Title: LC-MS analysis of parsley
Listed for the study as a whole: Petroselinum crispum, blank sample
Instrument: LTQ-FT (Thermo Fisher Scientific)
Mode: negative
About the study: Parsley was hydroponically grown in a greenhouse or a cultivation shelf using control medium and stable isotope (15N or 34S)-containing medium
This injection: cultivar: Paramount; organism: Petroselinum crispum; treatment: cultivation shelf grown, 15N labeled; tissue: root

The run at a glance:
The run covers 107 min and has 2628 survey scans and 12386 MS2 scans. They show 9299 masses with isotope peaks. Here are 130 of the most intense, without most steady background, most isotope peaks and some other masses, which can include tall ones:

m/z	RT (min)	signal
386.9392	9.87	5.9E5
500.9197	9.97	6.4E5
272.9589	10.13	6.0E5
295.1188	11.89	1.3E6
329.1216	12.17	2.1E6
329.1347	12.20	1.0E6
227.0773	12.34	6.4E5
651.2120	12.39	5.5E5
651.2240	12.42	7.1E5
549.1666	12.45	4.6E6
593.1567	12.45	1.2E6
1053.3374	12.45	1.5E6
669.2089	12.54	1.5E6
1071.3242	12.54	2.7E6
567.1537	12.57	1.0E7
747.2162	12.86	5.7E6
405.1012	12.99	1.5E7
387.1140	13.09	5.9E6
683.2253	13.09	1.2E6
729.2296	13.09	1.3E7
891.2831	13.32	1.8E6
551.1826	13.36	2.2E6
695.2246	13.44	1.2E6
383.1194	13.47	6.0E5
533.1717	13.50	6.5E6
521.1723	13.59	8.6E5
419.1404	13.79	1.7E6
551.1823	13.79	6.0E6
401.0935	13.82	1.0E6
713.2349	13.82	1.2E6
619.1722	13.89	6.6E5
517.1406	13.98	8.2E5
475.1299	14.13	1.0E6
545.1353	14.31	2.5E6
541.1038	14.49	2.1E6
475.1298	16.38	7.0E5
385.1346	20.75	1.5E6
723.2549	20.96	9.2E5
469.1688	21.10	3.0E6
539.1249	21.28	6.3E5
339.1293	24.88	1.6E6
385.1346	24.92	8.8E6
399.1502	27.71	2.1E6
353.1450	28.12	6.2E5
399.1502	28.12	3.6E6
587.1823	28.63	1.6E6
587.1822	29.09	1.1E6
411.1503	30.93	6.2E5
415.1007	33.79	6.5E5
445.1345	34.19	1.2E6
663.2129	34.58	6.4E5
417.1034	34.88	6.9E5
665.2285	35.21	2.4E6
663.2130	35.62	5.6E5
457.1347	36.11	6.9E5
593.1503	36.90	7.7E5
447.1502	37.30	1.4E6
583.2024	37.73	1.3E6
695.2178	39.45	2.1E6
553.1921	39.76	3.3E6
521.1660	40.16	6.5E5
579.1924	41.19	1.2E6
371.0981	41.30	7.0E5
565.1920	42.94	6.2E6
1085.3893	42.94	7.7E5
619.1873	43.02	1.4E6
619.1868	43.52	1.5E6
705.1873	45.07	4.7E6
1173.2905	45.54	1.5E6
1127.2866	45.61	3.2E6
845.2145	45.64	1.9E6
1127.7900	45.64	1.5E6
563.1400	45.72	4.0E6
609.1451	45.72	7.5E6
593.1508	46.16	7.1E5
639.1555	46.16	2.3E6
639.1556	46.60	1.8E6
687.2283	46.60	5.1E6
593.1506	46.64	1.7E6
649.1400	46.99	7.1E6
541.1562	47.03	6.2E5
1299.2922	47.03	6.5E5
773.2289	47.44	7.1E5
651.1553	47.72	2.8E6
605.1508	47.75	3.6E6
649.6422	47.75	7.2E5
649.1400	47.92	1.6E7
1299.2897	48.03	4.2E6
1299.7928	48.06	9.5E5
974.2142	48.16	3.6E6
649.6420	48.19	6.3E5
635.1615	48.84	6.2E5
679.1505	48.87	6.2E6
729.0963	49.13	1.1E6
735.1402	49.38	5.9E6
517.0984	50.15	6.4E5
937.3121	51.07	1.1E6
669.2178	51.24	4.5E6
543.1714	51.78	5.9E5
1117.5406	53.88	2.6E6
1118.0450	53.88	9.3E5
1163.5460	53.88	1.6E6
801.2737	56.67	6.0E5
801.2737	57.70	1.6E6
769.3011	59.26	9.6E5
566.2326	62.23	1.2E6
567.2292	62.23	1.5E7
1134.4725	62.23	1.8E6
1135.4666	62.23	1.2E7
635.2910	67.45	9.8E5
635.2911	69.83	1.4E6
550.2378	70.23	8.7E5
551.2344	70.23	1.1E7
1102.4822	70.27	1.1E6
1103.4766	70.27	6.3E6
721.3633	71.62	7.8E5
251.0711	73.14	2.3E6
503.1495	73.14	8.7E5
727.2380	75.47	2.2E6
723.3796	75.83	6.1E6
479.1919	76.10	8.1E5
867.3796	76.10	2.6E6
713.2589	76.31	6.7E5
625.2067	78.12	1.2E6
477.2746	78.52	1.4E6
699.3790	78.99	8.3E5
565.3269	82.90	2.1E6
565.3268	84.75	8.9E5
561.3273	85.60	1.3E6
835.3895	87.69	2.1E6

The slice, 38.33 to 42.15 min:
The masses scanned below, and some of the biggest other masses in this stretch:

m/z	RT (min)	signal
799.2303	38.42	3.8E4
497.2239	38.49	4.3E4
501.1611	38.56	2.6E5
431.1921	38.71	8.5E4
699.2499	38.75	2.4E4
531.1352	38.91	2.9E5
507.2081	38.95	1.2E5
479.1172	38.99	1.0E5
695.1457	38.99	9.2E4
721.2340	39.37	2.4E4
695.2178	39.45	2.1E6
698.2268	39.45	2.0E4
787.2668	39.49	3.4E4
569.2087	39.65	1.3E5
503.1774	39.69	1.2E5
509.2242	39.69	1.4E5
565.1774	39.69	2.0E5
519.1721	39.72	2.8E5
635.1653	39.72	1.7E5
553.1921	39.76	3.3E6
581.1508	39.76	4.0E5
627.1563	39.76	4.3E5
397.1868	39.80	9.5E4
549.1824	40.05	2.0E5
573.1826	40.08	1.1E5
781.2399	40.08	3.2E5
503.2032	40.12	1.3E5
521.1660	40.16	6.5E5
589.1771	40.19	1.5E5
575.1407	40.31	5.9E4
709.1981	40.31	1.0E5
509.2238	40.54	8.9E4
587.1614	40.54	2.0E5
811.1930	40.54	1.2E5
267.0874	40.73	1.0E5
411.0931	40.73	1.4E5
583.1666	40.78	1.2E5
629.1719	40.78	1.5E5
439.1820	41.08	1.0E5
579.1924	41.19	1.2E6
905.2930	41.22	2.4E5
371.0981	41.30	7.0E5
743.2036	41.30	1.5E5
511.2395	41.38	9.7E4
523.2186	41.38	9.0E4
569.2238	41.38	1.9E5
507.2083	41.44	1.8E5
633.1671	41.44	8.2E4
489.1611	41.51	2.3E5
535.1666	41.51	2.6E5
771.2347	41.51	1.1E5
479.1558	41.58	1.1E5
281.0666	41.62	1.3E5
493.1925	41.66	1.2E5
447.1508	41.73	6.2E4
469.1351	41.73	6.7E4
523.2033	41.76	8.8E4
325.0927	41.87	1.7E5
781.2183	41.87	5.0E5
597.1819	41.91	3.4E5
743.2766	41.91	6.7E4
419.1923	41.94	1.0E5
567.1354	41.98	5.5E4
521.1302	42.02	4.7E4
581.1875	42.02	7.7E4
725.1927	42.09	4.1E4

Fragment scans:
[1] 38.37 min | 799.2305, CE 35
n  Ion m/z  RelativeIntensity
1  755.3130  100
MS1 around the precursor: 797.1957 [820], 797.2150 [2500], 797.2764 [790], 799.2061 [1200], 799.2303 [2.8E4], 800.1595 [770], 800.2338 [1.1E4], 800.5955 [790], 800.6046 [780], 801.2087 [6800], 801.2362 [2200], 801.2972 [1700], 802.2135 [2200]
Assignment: Ion formula probably C35H43O21-. Much of the strong signal is not assigned to this ion.

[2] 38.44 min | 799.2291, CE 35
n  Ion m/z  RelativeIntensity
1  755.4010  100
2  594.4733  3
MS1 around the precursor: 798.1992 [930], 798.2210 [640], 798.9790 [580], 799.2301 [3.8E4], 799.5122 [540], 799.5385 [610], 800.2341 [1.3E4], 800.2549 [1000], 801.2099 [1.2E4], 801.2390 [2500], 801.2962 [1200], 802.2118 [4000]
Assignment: Ion formula probably C35H43O21-. Much of the strong signal is not assigned to this ion.

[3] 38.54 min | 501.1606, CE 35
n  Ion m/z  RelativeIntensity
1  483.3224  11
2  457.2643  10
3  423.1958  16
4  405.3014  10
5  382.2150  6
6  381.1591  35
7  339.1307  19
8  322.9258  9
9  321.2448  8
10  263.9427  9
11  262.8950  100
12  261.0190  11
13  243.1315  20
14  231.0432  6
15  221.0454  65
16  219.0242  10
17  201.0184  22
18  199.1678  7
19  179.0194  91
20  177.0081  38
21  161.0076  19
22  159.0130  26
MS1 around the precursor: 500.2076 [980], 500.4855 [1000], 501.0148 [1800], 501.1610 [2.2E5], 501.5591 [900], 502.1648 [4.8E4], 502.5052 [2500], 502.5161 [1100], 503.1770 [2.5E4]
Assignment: Ion formula probably C22H29O13-.

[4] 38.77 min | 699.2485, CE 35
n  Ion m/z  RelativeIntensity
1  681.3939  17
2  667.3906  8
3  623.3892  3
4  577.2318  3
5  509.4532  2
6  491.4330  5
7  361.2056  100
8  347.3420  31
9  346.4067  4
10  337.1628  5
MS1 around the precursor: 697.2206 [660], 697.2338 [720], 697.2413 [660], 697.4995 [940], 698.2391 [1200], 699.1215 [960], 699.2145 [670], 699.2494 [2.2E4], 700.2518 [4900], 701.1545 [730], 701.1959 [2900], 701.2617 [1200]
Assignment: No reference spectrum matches. Ranked ion formulas (unconfirmed): C26H44N4O16P-, score 0.70. Top candidate: [M-H]- of C26H45N4O16P.

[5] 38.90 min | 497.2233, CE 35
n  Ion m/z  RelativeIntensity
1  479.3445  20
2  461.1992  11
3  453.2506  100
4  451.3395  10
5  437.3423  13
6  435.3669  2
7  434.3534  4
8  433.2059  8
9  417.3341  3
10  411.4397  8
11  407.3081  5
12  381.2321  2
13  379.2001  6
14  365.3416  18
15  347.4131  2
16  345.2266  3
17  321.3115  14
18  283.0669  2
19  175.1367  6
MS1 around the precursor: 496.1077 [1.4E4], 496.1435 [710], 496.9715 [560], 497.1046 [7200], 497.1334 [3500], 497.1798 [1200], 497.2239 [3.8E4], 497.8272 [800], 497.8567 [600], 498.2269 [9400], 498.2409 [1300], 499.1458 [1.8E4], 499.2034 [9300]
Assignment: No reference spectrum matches. Ranked ion formulas (unconfirmed): C29H32F3N2S-, score 0.39.

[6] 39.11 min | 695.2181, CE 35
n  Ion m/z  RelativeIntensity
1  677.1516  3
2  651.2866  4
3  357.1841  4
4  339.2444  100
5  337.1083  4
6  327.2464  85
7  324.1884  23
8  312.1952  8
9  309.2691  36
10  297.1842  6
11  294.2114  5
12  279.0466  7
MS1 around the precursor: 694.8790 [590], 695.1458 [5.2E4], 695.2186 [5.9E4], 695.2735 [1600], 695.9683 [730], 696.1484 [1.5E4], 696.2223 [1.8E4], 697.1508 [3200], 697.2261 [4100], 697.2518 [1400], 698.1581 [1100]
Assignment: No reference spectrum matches. Ranked ion formulas (unconfirmed): C26H40N4O16P-, score 0.13.

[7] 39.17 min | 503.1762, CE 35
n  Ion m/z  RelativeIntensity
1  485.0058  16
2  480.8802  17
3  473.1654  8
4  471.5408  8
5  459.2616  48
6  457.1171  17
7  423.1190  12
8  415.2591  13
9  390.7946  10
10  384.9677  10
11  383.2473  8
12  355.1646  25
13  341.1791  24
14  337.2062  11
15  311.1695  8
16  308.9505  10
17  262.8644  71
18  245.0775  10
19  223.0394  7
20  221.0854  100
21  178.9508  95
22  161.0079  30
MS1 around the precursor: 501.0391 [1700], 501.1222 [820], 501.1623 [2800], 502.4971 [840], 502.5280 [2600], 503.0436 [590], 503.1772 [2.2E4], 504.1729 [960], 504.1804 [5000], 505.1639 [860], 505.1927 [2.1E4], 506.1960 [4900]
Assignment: Ion formula probably C22H31O13-. This scan alone may not settle the call. Much of the strong signal is not assigned to this ion.

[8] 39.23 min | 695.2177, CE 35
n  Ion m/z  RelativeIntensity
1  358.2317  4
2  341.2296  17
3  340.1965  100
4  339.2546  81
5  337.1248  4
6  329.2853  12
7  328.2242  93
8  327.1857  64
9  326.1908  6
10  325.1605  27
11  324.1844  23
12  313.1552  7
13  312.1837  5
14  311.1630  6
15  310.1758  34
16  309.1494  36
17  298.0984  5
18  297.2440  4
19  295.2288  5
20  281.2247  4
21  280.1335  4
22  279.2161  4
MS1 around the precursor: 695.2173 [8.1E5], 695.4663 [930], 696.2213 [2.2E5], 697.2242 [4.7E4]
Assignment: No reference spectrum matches. Ranked ion formulas (unconfirmed): C26H40N4O16P-, score 0.08.

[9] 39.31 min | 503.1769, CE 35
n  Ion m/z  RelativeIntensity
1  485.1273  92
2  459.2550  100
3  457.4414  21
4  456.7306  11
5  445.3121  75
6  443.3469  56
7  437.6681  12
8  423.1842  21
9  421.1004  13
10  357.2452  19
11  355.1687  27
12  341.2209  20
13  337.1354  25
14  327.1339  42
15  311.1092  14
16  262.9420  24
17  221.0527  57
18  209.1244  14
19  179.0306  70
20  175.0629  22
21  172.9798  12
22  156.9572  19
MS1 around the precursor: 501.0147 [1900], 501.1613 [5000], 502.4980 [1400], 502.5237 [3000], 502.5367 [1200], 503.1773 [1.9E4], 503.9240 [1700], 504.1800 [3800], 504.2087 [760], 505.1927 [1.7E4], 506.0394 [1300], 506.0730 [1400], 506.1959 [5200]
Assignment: Ion formula probably C22H31O13-. This scan alone may not settle the call. Much of the strong signal is not assigned to this ion.

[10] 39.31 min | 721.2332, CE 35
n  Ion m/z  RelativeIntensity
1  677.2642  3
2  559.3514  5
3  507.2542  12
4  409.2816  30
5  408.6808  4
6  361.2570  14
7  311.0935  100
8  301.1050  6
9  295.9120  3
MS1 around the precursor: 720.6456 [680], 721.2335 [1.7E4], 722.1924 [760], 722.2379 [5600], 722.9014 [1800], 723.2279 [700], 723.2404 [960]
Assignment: Ion formula probably C34H41O17-. Confidence 0.53.
Fragment ions:
  311.0935 C18H15O5-

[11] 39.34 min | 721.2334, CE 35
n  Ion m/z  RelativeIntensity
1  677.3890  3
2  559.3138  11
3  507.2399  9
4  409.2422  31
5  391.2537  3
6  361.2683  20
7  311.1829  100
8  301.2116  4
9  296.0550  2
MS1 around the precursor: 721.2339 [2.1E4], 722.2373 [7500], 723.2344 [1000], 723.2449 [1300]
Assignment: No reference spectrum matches. Formula: undetermined.

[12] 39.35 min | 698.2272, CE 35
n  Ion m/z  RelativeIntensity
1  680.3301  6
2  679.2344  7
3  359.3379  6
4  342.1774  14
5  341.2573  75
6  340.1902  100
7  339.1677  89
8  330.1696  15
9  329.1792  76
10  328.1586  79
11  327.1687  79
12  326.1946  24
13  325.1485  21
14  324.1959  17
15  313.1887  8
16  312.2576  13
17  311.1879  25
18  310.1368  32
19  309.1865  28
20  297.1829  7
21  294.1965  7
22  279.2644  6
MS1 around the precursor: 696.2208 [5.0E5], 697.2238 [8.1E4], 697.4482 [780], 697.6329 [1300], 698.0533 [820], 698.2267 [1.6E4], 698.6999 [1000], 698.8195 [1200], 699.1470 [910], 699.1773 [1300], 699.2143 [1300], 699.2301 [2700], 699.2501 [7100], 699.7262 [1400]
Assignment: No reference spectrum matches. Ranked ion formulas (unconfirmed): C24H45NO20P-, score 0.52. Assuming C24H45NO20P-: assigned product ions: 342.1774 C13H28NO9-, 340.1902 C14H31NO6P-, 330.1696 C12H29NO7P-, 311.1879 C17H27O5-, 309.1865 C21H25O2-, 297.1829 C13H30O5P-.

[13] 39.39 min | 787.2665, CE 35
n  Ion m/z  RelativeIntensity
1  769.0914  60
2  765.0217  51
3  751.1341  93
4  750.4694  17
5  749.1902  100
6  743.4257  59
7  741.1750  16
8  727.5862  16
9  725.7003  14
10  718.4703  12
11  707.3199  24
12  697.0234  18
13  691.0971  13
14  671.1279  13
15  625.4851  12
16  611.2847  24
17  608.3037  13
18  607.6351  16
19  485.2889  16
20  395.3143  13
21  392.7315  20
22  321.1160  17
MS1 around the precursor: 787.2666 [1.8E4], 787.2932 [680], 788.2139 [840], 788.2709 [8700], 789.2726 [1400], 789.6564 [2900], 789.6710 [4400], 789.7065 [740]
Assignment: Ion formula probably C35H47O20-. This scan alone may not settle the call. Much of the strong signal is not assigned to this ion.

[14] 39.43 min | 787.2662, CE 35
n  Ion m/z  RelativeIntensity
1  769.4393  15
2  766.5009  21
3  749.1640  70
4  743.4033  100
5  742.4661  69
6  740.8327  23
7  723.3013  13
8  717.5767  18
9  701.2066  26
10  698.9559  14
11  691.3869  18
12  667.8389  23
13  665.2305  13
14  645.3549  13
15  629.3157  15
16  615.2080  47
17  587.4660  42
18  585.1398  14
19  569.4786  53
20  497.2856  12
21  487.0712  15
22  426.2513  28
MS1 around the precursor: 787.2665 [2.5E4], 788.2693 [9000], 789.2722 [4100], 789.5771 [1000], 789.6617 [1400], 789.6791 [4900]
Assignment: Ion formula probably C35H47O20-. Much of the strong signal is not assigned to this ion.

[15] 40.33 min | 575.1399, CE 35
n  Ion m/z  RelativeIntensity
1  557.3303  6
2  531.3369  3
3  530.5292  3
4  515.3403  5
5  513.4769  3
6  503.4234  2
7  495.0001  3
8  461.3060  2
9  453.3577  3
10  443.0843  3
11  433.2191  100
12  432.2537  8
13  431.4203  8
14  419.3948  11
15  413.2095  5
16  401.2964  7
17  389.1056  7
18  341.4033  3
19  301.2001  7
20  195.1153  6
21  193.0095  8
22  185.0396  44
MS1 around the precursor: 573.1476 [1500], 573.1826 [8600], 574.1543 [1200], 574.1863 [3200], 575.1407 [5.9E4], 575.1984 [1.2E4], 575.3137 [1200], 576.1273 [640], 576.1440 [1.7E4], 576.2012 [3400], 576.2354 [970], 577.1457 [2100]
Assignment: Ion formula probably C27H27O14-. Much of the strong signal is not assigned to this ion.

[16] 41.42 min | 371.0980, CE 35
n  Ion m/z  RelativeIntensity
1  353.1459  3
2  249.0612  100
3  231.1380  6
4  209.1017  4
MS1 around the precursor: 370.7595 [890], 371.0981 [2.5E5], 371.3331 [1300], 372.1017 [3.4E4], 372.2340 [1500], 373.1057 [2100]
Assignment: Ion formula probably C16H19O10-. Confidence 0.65.
Fragment ions:
  249.0612 C9H13O8-

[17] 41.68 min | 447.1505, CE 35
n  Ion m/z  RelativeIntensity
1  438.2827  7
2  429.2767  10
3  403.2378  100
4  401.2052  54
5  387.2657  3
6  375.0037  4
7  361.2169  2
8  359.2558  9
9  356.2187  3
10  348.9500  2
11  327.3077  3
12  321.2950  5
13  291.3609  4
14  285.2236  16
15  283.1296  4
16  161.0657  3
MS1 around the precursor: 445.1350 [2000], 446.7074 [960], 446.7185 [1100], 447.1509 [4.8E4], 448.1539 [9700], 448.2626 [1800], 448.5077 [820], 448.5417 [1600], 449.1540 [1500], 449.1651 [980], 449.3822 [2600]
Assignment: Ion formula probably C19H27O12-. Much of the strong signal is not assigned to this ion.

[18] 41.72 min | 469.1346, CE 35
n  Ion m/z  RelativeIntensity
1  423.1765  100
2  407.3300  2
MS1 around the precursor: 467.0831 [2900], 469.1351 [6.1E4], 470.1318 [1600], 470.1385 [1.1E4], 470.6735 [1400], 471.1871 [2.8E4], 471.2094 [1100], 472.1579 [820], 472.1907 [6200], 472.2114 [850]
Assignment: Ion formula C21H25O12-; adduct and structure open. This scan alone may not settle the call. Much of the strong signal is not assigned to this ion.

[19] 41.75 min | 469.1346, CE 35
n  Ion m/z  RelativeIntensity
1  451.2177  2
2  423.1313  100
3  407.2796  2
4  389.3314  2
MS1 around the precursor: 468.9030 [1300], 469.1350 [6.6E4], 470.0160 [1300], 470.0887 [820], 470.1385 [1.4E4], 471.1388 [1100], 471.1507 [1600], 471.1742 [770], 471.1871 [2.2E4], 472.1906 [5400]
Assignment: Ion formula C21H25O12-; adduct and structure open. Confidence 0.96.
Fragment ions:
  423.1313 C20H23O10- (loss of CH2O2)

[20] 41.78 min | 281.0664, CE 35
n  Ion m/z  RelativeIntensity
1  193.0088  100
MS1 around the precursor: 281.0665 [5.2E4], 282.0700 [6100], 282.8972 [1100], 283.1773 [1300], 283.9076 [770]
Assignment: Ion formula probably C13H13O7-. Much of the strong signal is not assigned to this ion.

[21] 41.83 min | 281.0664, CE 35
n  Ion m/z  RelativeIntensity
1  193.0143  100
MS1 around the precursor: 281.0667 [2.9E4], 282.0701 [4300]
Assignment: Ion formula C13H13O7-; adduct and structure open. Confidence 0.95.
Fragment ions:
  193.0143 C9H5O5- (loss of C4H8O2)

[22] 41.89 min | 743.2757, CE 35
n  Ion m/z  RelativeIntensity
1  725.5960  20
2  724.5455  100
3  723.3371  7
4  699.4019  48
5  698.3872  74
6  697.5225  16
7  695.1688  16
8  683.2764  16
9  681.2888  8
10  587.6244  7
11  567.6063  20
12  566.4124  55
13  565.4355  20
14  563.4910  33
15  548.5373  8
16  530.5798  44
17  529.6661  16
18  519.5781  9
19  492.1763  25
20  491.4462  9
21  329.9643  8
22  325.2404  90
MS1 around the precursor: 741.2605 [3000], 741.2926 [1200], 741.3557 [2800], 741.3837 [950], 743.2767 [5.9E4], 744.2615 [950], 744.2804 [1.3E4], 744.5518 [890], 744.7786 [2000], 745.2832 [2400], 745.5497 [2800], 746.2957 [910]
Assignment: Ion formula probably C34H47O18-. This scan alone may not settle the call. Much of the strong signal is not assigned to this ion.

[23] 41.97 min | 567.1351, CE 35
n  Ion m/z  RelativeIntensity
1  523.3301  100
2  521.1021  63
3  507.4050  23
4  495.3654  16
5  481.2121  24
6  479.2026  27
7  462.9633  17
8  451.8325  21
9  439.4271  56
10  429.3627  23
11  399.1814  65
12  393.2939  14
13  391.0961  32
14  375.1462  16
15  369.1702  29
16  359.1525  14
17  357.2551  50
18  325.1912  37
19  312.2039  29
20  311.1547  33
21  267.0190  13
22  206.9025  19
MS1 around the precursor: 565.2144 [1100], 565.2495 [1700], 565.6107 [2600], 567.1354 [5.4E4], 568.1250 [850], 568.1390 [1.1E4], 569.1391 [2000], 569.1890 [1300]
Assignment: Ion formula probably C25H27O15-. Much of the strong signal is not assigned to this ion.

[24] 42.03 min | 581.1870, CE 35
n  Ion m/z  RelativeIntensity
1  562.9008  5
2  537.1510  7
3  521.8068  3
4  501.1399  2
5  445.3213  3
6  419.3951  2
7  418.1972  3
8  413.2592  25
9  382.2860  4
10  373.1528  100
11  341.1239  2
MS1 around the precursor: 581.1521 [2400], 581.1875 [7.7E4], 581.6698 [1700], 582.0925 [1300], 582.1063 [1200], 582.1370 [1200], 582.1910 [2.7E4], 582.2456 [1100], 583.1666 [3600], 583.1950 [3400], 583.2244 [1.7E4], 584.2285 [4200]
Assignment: Ion formula probably C27H33O14-.

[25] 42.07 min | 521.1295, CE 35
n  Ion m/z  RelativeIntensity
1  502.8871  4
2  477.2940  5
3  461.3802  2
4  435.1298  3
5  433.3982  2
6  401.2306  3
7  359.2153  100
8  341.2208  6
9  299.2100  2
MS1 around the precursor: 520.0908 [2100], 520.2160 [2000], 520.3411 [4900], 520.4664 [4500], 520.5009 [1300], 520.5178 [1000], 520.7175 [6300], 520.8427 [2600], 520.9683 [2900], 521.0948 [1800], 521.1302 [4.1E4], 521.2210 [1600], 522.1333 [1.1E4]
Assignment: Ion formula probably C24H25O13-. Much of the strong signal is not assigned to this ion.

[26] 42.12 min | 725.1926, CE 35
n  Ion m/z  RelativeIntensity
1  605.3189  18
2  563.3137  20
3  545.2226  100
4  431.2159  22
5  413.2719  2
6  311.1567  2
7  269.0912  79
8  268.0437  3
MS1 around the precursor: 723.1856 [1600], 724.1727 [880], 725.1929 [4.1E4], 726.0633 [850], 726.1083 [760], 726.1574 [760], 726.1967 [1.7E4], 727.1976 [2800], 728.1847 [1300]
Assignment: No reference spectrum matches. Ranked ion formulas (unconfirmed): C26H38N4O18P-, score 0.08.

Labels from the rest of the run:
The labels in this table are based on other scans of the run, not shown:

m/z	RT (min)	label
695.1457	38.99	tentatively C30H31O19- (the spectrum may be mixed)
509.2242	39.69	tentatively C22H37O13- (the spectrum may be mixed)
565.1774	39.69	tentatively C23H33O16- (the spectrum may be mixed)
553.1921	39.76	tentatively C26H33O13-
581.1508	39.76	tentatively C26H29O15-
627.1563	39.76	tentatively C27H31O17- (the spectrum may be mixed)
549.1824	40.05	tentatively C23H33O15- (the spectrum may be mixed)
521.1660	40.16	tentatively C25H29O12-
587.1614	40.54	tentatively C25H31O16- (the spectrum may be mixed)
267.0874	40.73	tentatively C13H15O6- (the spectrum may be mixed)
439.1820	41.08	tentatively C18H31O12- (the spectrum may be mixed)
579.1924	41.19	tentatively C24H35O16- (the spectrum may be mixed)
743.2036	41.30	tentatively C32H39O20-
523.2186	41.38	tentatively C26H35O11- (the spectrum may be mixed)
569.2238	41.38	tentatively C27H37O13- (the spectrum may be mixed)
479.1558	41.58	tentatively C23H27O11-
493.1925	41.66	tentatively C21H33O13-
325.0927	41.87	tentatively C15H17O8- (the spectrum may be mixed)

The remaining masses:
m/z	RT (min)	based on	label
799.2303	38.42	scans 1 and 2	tentatively C35H43O21- (the spectrum may be mixed)
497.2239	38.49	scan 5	not assigned
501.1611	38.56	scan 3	tentatively C22H29O13-
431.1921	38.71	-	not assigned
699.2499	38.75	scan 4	not assigned
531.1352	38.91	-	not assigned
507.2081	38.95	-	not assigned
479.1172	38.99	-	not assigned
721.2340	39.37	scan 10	tentatively C34H41O17-
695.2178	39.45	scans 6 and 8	not assigned
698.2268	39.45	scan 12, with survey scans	probably an isotope peak of 695.2178
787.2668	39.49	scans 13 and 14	tentatively C35H47O20- (the spectrum may be mixed)
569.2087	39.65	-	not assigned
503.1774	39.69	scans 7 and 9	tentatively C22H31O13- (the spectrum may be mixed)
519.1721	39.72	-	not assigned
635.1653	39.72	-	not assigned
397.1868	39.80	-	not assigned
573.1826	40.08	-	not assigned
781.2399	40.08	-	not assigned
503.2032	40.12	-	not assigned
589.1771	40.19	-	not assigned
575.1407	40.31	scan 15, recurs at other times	tentatively C27H27O14- (the spectrum may be mixed) (perhaps background, or a peak's tail)
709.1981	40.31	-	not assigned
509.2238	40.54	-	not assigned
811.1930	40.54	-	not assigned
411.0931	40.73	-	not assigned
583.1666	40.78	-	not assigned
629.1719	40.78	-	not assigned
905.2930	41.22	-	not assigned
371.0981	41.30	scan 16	tentatively C16H19O10-
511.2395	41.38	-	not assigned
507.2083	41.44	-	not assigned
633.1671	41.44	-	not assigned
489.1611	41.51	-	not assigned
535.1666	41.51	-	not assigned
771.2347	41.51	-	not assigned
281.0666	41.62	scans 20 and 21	tentatively C13H13O7- (the spectrum may be mixed)
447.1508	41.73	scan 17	tentatively C19H27O12- (the spectrum may be mixed)
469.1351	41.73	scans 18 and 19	probably C21H25O12- (the spectrum may be mixed)
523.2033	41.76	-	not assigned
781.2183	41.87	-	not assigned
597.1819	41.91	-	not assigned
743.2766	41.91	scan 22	tentatively C34H47O18- (the spectrum may be mixed)
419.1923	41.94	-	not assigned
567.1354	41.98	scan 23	tentatively C25H27O15- (the spectrum may be mixed)
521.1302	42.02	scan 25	tentatively C24H25O13- (the spectrum may be mixed)
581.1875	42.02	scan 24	tentatively C27H33O14-
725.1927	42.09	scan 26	not assigned